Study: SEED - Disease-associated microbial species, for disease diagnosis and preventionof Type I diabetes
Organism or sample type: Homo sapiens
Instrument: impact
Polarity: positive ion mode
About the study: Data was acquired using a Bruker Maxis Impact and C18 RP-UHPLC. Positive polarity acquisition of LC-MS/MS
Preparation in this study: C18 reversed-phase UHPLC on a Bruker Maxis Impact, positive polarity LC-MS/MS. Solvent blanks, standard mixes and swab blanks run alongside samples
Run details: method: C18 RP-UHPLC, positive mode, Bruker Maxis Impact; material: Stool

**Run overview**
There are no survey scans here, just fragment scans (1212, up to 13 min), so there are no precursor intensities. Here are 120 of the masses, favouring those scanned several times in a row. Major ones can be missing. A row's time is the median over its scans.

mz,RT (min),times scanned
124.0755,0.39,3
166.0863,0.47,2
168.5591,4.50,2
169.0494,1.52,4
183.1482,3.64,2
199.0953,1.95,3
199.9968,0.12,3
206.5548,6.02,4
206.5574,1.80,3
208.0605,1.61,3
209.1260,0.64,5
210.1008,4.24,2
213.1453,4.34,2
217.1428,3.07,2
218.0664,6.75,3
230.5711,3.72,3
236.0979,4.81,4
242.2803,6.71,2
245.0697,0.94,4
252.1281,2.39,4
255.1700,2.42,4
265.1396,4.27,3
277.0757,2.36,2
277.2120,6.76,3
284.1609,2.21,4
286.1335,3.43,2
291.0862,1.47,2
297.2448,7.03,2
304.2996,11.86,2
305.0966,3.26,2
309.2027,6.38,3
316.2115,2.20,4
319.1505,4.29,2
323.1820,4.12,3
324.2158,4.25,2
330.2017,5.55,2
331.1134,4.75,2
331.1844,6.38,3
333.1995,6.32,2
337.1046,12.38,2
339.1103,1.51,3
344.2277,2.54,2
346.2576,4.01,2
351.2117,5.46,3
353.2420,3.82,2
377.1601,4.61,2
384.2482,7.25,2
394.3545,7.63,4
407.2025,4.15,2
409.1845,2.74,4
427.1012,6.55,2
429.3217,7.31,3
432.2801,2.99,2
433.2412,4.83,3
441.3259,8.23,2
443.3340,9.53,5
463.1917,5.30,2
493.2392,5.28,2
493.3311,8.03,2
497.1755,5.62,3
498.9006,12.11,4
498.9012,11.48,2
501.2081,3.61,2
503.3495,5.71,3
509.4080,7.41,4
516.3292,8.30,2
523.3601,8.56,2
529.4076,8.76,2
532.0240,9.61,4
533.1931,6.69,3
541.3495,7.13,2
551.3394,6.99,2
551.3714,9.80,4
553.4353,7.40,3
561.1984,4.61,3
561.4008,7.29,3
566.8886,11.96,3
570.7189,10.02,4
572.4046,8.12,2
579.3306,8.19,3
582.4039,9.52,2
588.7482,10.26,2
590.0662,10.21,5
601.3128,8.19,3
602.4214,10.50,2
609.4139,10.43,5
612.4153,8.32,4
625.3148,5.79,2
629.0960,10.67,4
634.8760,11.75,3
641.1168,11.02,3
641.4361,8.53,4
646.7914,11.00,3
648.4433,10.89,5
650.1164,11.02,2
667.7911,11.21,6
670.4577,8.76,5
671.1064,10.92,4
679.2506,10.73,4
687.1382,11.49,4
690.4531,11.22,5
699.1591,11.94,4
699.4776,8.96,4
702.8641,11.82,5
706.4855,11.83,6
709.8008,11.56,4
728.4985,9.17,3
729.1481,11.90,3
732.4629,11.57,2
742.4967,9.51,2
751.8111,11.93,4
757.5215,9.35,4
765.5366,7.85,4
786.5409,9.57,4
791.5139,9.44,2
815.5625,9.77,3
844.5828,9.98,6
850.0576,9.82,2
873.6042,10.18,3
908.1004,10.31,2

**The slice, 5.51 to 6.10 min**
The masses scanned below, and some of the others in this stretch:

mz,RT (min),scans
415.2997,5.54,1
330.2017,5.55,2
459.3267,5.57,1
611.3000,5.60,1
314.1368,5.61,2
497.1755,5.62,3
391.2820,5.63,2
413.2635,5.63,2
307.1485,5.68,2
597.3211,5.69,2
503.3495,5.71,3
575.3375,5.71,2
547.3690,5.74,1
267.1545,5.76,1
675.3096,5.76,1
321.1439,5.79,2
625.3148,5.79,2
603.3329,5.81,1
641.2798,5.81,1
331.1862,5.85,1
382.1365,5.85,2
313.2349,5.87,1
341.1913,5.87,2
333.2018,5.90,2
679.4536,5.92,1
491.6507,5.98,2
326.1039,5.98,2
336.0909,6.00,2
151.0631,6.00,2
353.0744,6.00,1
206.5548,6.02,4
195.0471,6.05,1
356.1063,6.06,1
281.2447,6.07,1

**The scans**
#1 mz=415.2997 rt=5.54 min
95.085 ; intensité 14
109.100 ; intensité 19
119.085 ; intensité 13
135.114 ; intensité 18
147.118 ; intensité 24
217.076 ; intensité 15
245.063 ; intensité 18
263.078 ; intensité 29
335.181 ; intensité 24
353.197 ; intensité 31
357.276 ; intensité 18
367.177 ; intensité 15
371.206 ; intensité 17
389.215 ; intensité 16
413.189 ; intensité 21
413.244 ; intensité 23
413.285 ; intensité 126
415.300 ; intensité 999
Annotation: No annotation.

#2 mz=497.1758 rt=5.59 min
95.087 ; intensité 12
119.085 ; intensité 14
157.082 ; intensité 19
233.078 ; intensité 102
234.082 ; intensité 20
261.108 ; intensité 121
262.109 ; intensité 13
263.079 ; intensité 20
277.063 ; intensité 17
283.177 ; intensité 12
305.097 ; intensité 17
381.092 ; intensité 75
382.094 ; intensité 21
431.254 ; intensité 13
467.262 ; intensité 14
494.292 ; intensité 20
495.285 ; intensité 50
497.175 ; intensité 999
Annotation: C25H30NaO9+; most likely C25H30O9 as [M+Na]+. No structure assigned. Class: Benzene and substituted derivatives. A better scan would help confirm this.
Peak formulas, by exact mass: 95.087 C7H11+ | 119.085 C9H11+ | 157.082 C6H14NaO3+ | 233.078 C11H14NaO4+ | 261.108 C13H18NaO4+ | 263.079 C10H15O8+ | 305.097 C14H18NaO6+ | 381.092 C19H18NaO7+ | 497.175 precursor

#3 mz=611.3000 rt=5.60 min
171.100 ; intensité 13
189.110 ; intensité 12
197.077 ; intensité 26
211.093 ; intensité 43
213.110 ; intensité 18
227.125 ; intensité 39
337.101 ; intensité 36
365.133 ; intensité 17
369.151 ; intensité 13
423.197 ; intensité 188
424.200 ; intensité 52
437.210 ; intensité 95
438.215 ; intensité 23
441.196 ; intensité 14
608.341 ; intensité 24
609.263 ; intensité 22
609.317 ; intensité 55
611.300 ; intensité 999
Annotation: Best ion formula, uncertain: C29H48NaO12+.
Peak formulas, by exact mass: 197.077 C8H14NaO4+ | 211.093 C9H16NaO4+ | 213.110 C9H18NaO4+ | 437.210 C21H34NaO8+ | 611.300 precursor

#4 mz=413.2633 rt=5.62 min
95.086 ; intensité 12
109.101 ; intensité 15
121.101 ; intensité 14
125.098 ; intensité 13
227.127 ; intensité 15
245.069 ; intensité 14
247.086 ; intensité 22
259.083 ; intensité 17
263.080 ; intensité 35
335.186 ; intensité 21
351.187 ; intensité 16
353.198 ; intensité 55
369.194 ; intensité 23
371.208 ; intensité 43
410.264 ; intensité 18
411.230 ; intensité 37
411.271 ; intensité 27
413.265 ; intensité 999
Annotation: Best ion formula, uncertain: C24H38NaO4+. A better scan would help confirm this.

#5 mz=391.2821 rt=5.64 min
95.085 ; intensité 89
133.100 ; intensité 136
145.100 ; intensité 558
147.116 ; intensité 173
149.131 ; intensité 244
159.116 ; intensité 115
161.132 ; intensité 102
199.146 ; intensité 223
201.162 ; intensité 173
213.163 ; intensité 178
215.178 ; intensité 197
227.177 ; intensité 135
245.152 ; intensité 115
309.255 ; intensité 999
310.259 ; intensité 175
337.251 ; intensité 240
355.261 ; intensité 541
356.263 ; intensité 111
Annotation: Neutral formula C24H38O4 ([M+H]+); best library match 12-Ketolithocholic acid, SMILES CC(CCC(=O)O)C1CCC2C3CCC4CC(O)CCC4(C)C3CC(=O)C12C.
Peak formulas, by exact mass: 95.085 C7H11+ | 133.100 C10H13+ | 145.100 C11H13+ | 147.116 C11H15+ | 149.131 C11H17+ | 159.116 C12H15+ | 161.132 C12H17+ | 199.146 C15H19+ | 201.162 C15H21+ | 213.163 C16H21+ | 215.178 C16H23+ | 245.152 C16H21O2+ | 309.255 C23H33+ | 337.251 C24H33O+ (loss of 3 H2O) | 355.261 C24H35O2+ (loss of 2 H2O)

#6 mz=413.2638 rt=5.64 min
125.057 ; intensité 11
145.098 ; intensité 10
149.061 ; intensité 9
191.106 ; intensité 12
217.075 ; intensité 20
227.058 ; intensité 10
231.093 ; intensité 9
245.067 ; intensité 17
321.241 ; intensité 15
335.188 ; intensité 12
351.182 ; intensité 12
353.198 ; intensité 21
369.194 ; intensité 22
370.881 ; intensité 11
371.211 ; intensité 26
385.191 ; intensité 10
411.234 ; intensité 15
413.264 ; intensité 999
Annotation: Comes out with scan 5, and together they fit one molecule, C24H38O4, as [M+H]+ there and [M+Na]+ here. That would make the ion C24H38NaO4+.

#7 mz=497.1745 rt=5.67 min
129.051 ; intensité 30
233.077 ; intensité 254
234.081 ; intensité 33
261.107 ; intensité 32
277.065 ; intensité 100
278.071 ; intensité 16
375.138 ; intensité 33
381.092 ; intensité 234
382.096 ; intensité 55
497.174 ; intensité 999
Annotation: C25H30NaO9+; most likely C25H30O9 as [M+Na]+. No structure assigned. Class: Benzene and substituted derivatives.
Peak formulas, by exact mass: 129.051 C4H10NaO3+ | 233.077 C11H14NaO4+ | 261.107 C13H18NaO4+ | 277.065 C12H14NaO6+ | 375.138 C18H24NaO7+ | 381.092 C19H18NaO7+ | 497.174 precursor

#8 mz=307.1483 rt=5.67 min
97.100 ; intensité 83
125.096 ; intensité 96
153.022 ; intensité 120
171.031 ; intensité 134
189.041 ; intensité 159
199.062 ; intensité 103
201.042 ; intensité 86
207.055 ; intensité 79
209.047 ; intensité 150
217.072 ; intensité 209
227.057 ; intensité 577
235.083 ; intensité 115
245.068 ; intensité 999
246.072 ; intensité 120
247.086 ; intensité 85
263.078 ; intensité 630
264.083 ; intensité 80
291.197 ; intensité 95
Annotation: Reads as calcium adduct ion (CaC12H29NO3S+).

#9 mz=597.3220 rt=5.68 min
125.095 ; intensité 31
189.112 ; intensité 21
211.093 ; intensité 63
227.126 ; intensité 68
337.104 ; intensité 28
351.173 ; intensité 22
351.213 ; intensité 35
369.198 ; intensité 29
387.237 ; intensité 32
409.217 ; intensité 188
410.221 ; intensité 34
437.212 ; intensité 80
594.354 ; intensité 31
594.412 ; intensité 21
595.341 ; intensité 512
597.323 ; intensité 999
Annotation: Composition C29H50NaO11+; not identified further.

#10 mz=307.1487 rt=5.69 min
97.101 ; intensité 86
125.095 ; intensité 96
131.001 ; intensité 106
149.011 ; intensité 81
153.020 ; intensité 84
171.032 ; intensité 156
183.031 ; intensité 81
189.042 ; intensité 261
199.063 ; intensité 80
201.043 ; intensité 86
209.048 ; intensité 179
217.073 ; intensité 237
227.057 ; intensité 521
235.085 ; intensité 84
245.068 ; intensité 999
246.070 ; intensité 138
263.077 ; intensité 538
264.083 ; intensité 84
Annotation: Reads as calcium adduct ion (CaC12H29NO3S+).

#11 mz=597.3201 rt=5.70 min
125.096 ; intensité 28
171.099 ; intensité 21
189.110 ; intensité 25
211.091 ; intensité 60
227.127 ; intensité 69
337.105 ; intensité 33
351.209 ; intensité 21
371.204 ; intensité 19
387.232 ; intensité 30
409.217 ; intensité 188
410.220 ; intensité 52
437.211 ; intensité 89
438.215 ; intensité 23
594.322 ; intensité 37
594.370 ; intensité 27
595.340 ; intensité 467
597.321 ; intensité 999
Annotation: Composition C29H50NaO11+; not identified further.

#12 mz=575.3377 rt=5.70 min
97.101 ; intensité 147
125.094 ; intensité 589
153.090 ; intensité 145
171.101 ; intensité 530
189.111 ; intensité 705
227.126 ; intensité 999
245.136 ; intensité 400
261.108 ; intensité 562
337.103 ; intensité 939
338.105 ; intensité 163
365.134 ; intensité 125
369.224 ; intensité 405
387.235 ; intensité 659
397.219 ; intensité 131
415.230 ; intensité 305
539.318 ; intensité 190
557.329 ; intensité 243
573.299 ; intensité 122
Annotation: Best ion formula, uncertain: C29H51O11+.
Peak formulas, by exact mass: 97.101 C7H13+ | 125.094 C8H13O+ | 153.090 C9H13O2+ | 171.101 C9H15O3+ | 189.111 C9H17O4+ | 227.126 C12H19O4+ | 245.136 C12H21O5+ | 369.224 C20H33O6+ | 387.235 C20H35O7+ | 397.219 C21H33O7+ | 415.230 C21H35O8+ | 539.318 C29H47O9+ (loss of 2 H2O) | 557.329 C29H49O10+ (loss of H2O)

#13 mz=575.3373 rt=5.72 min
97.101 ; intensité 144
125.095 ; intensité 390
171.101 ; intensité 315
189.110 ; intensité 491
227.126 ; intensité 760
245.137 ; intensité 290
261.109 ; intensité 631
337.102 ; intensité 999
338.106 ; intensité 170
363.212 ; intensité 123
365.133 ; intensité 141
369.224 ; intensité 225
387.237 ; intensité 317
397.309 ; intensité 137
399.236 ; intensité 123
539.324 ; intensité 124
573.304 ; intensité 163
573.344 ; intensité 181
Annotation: Best ion formula, uncertain: C29H51O11+.
Peak formulas, by exact mass: 97.101 C7H13+ | 125.095 C8H13O+ | 171.101 C9H15O3+ | 189.110 C9H17O4+ | 227.126 C12H19O4+ | 245.137 C12H21O5+ | 369.224 C20H33O6+ | 387.237 C20H35O7+ | 397.309 C27H41O2+ | 399.236 C21H35O7+ | 539.324 C29H47O9+ (loss of 2 H2O)

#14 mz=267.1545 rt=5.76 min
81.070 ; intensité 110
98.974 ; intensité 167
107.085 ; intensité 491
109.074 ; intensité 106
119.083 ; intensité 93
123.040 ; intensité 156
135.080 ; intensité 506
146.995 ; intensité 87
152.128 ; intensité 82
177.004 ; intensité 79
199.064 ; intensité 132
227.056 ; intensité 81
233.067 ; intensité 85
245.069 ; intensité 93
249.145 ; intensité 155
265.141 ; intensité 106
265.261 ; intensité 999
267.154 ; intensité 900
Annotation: Best ion formula, uncertain: C13H24NaO4+. A better scan would help confirm this.

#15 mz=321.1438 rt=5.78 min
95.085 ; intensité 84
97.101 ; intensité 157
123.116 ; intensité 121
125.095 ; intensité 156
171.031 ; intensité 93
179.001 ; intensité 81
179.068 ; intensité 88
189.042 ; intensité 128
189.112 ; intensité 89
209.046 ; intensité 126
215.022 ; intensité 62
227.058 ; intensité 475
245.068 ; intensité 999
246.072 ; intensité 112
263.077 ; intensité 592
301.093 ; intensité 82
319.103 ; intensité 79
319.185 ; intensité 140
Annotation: Candidate ion formulas, none certain: C16H21N2O5+ 0.17. Fragments with one fitting formula: 97.101 C7H13+.

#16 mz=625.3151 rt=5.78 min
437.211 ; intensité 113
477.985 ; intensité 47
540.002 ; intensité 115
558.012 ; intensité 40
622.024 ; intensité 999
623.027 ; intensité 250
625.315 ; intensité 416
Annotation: Best ion formula, uncertain: C30H50NaO12+. A better scan would help confirm this. Some main peaks are unassigned, so the spectrum may be mixed.

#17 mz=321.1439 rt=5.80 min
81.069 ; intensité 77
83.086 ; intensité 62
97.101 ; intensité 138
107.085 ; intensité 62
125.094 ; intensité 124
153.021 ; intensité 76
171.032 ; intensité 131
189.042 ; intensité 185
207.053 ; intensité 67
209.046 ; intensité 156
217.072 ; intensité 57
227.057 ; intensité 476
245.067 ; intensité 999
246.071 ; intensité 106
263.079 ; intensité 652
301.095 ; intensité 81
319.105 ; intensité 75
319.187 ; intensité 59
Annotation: Candidate ion formulas, none certain: C16H21N2O5+ 0.23. Fragments with one fitting formula: 97.101 C7H13+, 83.086 C6H11+.

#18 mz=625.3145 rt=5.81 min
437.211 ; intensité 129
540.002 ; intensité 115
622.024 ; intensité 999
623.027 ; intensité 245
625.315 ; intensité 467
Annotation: Best ion formula, uncertain: C30H50NaO12+. A better scan would help confirm this. Some main peaks are unassigned, so the spectrum may be mixed.

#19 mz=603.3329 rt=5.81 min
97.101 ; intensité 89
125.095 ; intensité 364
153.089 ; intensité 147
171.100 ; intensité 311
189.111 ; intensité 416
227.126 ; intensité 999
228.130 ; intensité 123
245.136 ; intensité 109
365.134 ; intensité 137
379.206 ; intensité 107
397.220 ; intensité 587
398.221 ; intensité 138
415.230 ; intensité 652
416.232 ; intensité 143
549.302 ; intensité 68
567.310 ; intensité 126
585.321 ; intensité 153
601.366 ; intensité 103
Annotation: Best ion formula, uncertain: C30H51O12+.
Peak formulas, by exact mass: 97.101 C7H13+ | 125.095 C8H13O+ | 171.100 C9H15O3+ | 189.111 C9H17O4+ | 227.126 C12H19O4+ | 245.136 C12H21O5+ | 397.220 C21H33O7+ | 415.230 C21H35O8+ | 549.302 C30H45O9+ (loss of 3 H2O) | 567.310 C30H47O10+ (loss of 2 H2O) | 585.321 C30H49O11+ (loss of H2O)

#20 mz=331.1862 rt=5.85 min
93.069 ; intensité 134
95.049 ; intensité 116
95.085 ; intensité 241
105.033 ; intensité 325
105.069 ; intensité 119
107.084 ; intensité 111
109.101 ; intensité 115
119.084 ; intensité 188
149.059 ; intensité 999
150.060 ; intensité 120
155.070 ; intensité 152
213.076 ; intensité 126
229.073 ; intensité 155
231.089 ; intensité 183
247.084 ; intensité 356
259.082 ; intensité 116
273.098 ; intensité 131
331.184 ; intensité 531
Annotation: Best ion formula, uncertain: C18H28NaO4+. A better scan would help confirm this.
Peak formulas, by exact mass: 95.049 C6H7O+ | 95.085 C7H11+ | 105.033 C7H5O+ | 109.101 C8H13+ | 155.070 C8H11O3+
Chance of each structure for C18H28O4 [M+Na]+: 31% 2-(2-heptoxyethoxy)ethyl benzoate, CCCCCCCOCCOCCOC(=O)c1ccccc1 | 69% other

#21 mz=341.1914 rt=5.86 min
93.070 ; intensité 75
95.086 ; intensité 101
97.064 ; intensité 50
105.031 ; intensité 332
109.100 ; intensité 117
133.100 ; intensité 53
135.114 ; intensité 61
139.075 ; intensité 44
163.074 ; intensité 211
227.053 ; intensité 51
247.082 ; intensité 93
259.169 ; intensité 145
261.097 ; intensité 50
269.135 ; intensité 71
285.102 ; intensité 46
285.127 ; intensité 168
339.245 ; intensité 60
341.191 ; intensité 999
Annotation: Neutral losses: C4H8 to 285.127.

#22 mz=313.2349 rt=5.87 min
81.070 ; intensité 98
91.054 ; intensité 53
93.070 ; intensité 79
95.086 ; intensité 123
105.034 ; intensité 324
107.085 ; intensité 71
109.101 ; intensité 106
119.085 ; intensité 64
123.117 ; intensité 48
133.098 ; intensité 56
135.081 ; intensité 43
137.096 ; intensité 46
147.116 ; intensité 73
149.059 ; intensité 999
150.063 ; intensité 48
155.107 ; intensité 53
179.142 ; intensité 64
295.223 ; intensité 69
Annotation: Composition C18H33O4+; not identified further. A better scan would help confirm this.
Peak formulas, by exact mass: 81.070 C6H9+ | 91.054 C7H7+ | 93.070 C7H9+ | 95.086 C7H11+ | 105.034 C7H5O+ | 107.085 C8H11+ | 109.101 C8H13+ | 119.085 C9H11+ | 123.117 C9H15+ | 135.081 C9H11O+ | 137.096 C9H13O+ | 147.116 C11H15+ | 149.059 C9H9O2+ | 155.107 C9H15O2+ | 179.142 C12H19O+

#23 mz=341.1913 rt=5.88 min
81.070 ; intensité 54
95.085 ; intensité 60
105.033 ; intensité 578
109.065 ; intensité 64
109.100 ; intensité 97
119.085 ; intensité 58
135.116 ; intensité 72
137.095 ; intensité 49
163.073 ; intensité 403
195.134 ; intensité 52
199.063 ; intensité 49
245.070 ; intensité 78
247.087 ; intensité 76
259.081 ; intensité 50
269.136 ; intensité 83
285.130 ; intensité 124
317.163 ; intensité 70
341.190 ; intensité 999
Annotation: Candidate ion formulas, none certain: C13H29N2O8+ 0.09. Neutral losses: C4H8 to 285.130.

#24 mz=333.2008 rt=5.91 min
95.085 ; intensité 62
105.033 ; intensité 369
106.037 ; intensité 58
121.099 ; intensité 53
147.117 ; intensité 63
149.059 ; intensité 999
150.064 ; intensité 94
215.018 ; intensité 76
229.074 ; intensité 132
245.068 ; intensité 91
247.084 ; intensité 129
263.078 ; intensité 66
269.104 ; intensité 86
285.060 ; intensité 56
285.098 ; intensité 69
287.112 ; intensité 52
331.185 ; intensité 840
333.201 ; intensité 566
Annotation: Best ion formula, uncertain: C20H27O4+. What was isolated is the M+2 isotope of that ion.

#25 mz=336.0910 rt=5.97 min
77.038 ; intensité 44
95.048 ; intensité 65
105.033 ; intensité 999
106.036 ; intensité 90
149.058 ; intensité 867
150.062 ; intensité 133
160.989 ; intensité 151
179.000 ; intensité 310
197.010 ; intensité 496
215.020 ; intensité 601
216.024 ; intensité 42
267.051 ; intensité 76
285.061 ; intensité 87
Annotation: Reads as calcium adduct ion (CaC11H22NO8+).

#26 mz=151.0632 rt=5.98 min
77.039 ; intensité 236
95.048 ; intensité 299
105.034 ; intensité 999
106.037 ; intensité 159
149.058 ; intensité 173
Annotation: Composition C6H7N4O+; not identified further. A better scan would help confirm this. Some main peaks are unassigned, so the spectrum may be mixed.

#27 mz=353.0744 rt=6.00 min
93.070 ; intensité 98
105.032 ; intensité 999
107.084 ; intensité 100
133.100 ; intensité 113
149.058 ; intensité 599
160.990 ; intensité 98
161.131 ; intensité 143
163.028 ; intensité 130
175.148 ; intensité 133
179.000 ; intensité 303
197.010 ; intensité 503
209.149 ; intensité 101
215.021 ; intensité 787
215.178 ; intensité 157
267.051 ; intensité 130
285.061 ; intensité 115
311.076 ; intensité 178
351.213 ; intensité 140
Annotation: Candidate ion formulas, none certain: C11H18N2O9P+ 0.15.

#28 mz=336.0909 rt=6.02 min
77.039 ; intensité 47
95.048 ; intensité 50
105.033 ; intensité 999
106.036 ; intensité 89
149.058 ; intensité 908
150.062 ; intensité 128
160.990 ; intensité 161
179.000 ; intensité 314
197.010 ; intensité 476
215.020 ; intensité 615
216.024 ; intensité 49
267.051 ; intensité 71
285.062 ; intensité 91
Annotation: Reads as calcium adduct ion (CaC11H22NO8+).

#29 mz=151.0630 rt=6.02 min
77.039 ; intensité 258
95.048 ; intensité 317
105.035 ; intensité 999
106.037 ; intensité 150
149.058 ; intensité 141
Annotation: Composition C6H7N4O+; not identified further. A better scan would help confirm this. Some main peaks are unassigned, so the spectrum may be mixed.

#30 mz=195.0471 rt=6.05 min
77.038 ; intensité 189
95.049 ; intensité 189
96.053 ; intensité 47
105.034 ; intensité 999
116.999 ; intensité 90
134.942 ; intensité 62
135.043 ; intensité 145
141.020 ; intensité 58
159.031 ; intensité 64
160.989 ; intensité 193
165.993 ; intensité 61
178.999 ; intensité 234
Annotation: Candidate ion formulas, none certain: C10H11O2S+ 0.73. Assuming C10H11O2S+: assigned product ions: 135.043 C8H7O2+, 116.999 C4H5O2S+, 105.034 C7H5O+, 95.049 C6H7O+, 77.038 C6H5+.

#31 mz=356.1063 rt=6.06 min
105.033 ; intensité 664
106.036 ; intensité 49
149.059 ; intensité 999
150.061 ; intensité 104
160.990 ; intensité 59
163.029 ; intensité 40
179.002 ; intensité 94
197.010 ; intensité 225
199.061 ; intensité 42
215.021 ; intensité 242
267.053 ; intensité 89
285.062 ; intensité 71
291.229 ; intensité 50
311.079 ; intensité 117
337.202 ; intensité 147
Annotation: Candidate ion formulas, none certain: C15H19FN3O4S+ 0.46.

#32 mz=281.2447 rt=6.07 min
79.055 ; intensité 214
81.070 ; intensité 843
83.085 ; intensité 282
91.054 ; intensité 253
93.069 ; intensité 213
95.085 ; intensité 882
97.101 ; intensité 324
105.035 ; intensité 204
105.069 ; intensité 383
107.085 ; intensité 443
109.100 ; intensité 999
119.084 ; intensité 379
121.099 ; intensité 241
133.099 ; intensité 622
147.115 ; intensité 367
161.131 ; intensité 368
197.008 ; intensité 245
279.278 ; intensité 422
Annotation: Best ion formula, uncertain: C18H33O2+. A better scan would help confirm this.
Peak formulas, by exact mass: 79.055 C6H7+ | 81.070 C6H9+ | 83.085 C6H11+ | 91.054 C7H7+ | 93.069 C7H9+ | 95.085 C7H11+ | 97.101 C7H13+ | 105.069 C8H9+ | 107.085 C8H11+ | 109.100 C8H13+ | 119.084 C9H11+ | 133.099 C10H13+ | 147.115 C11H15+

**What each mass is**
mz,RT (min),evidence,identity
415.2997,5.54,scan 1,no label
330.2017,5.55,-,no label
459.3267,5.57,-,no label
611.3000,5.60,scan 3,tentatively C29H48NaO12+
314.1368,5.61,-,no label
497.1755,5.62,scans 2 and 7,probably C25H30O9 [M+Na]+
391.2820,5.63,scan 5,"putatively 12-Ketolithocholic acid, C24H38O4 [M+H]+"
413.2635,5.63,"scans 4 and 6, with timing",probably [M+Na]+ of the molecule that gives 391.2820 (putatively 12-Ketolithocholic acid)
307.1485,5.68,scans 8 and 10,probably a calcium adduct ion
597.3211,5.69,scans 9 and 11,probably C29H50NaO11+
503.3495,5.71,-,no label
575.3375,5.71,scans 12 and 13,tentatively C29H51O11+
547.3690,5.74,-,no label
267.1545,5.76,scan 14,tentatively C13H24NaO4+
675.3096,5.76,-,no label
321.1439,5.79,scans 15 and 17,no label
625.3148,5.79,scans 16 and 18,tentatively C30H50NaO12+ (the spectrum may be mixed)
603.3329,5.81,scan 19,tentatively C30H51O12+
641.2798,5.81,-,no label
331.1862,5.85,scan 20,tentatively C18H28NaO4+
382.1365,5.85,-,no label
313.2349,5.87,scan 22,probably C18H33O4+
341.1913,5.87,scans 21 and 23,no label
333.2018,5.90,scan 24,perhaps an isotope peak of C20H27O4+
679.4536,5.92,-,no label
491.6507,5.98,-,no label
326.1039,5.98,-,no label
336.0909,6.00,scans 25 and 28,probably a calcium adduct ion
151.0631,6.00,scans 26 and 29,probably C6H7N4O+ (the spectrum may be mixed)
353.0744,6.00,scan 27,no label
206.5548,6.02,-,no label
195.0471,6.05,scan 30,no label
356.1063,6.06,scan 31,no label
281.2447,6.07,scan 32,tentatively C18H33O2+

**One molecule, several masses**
- At 5.63 min, 2 masses probably come from one molecule, putatively 12-Ketolithocholic acid (C24H38O4): 391.2820 [M+H]+ and 413.2635 [M+Na]+.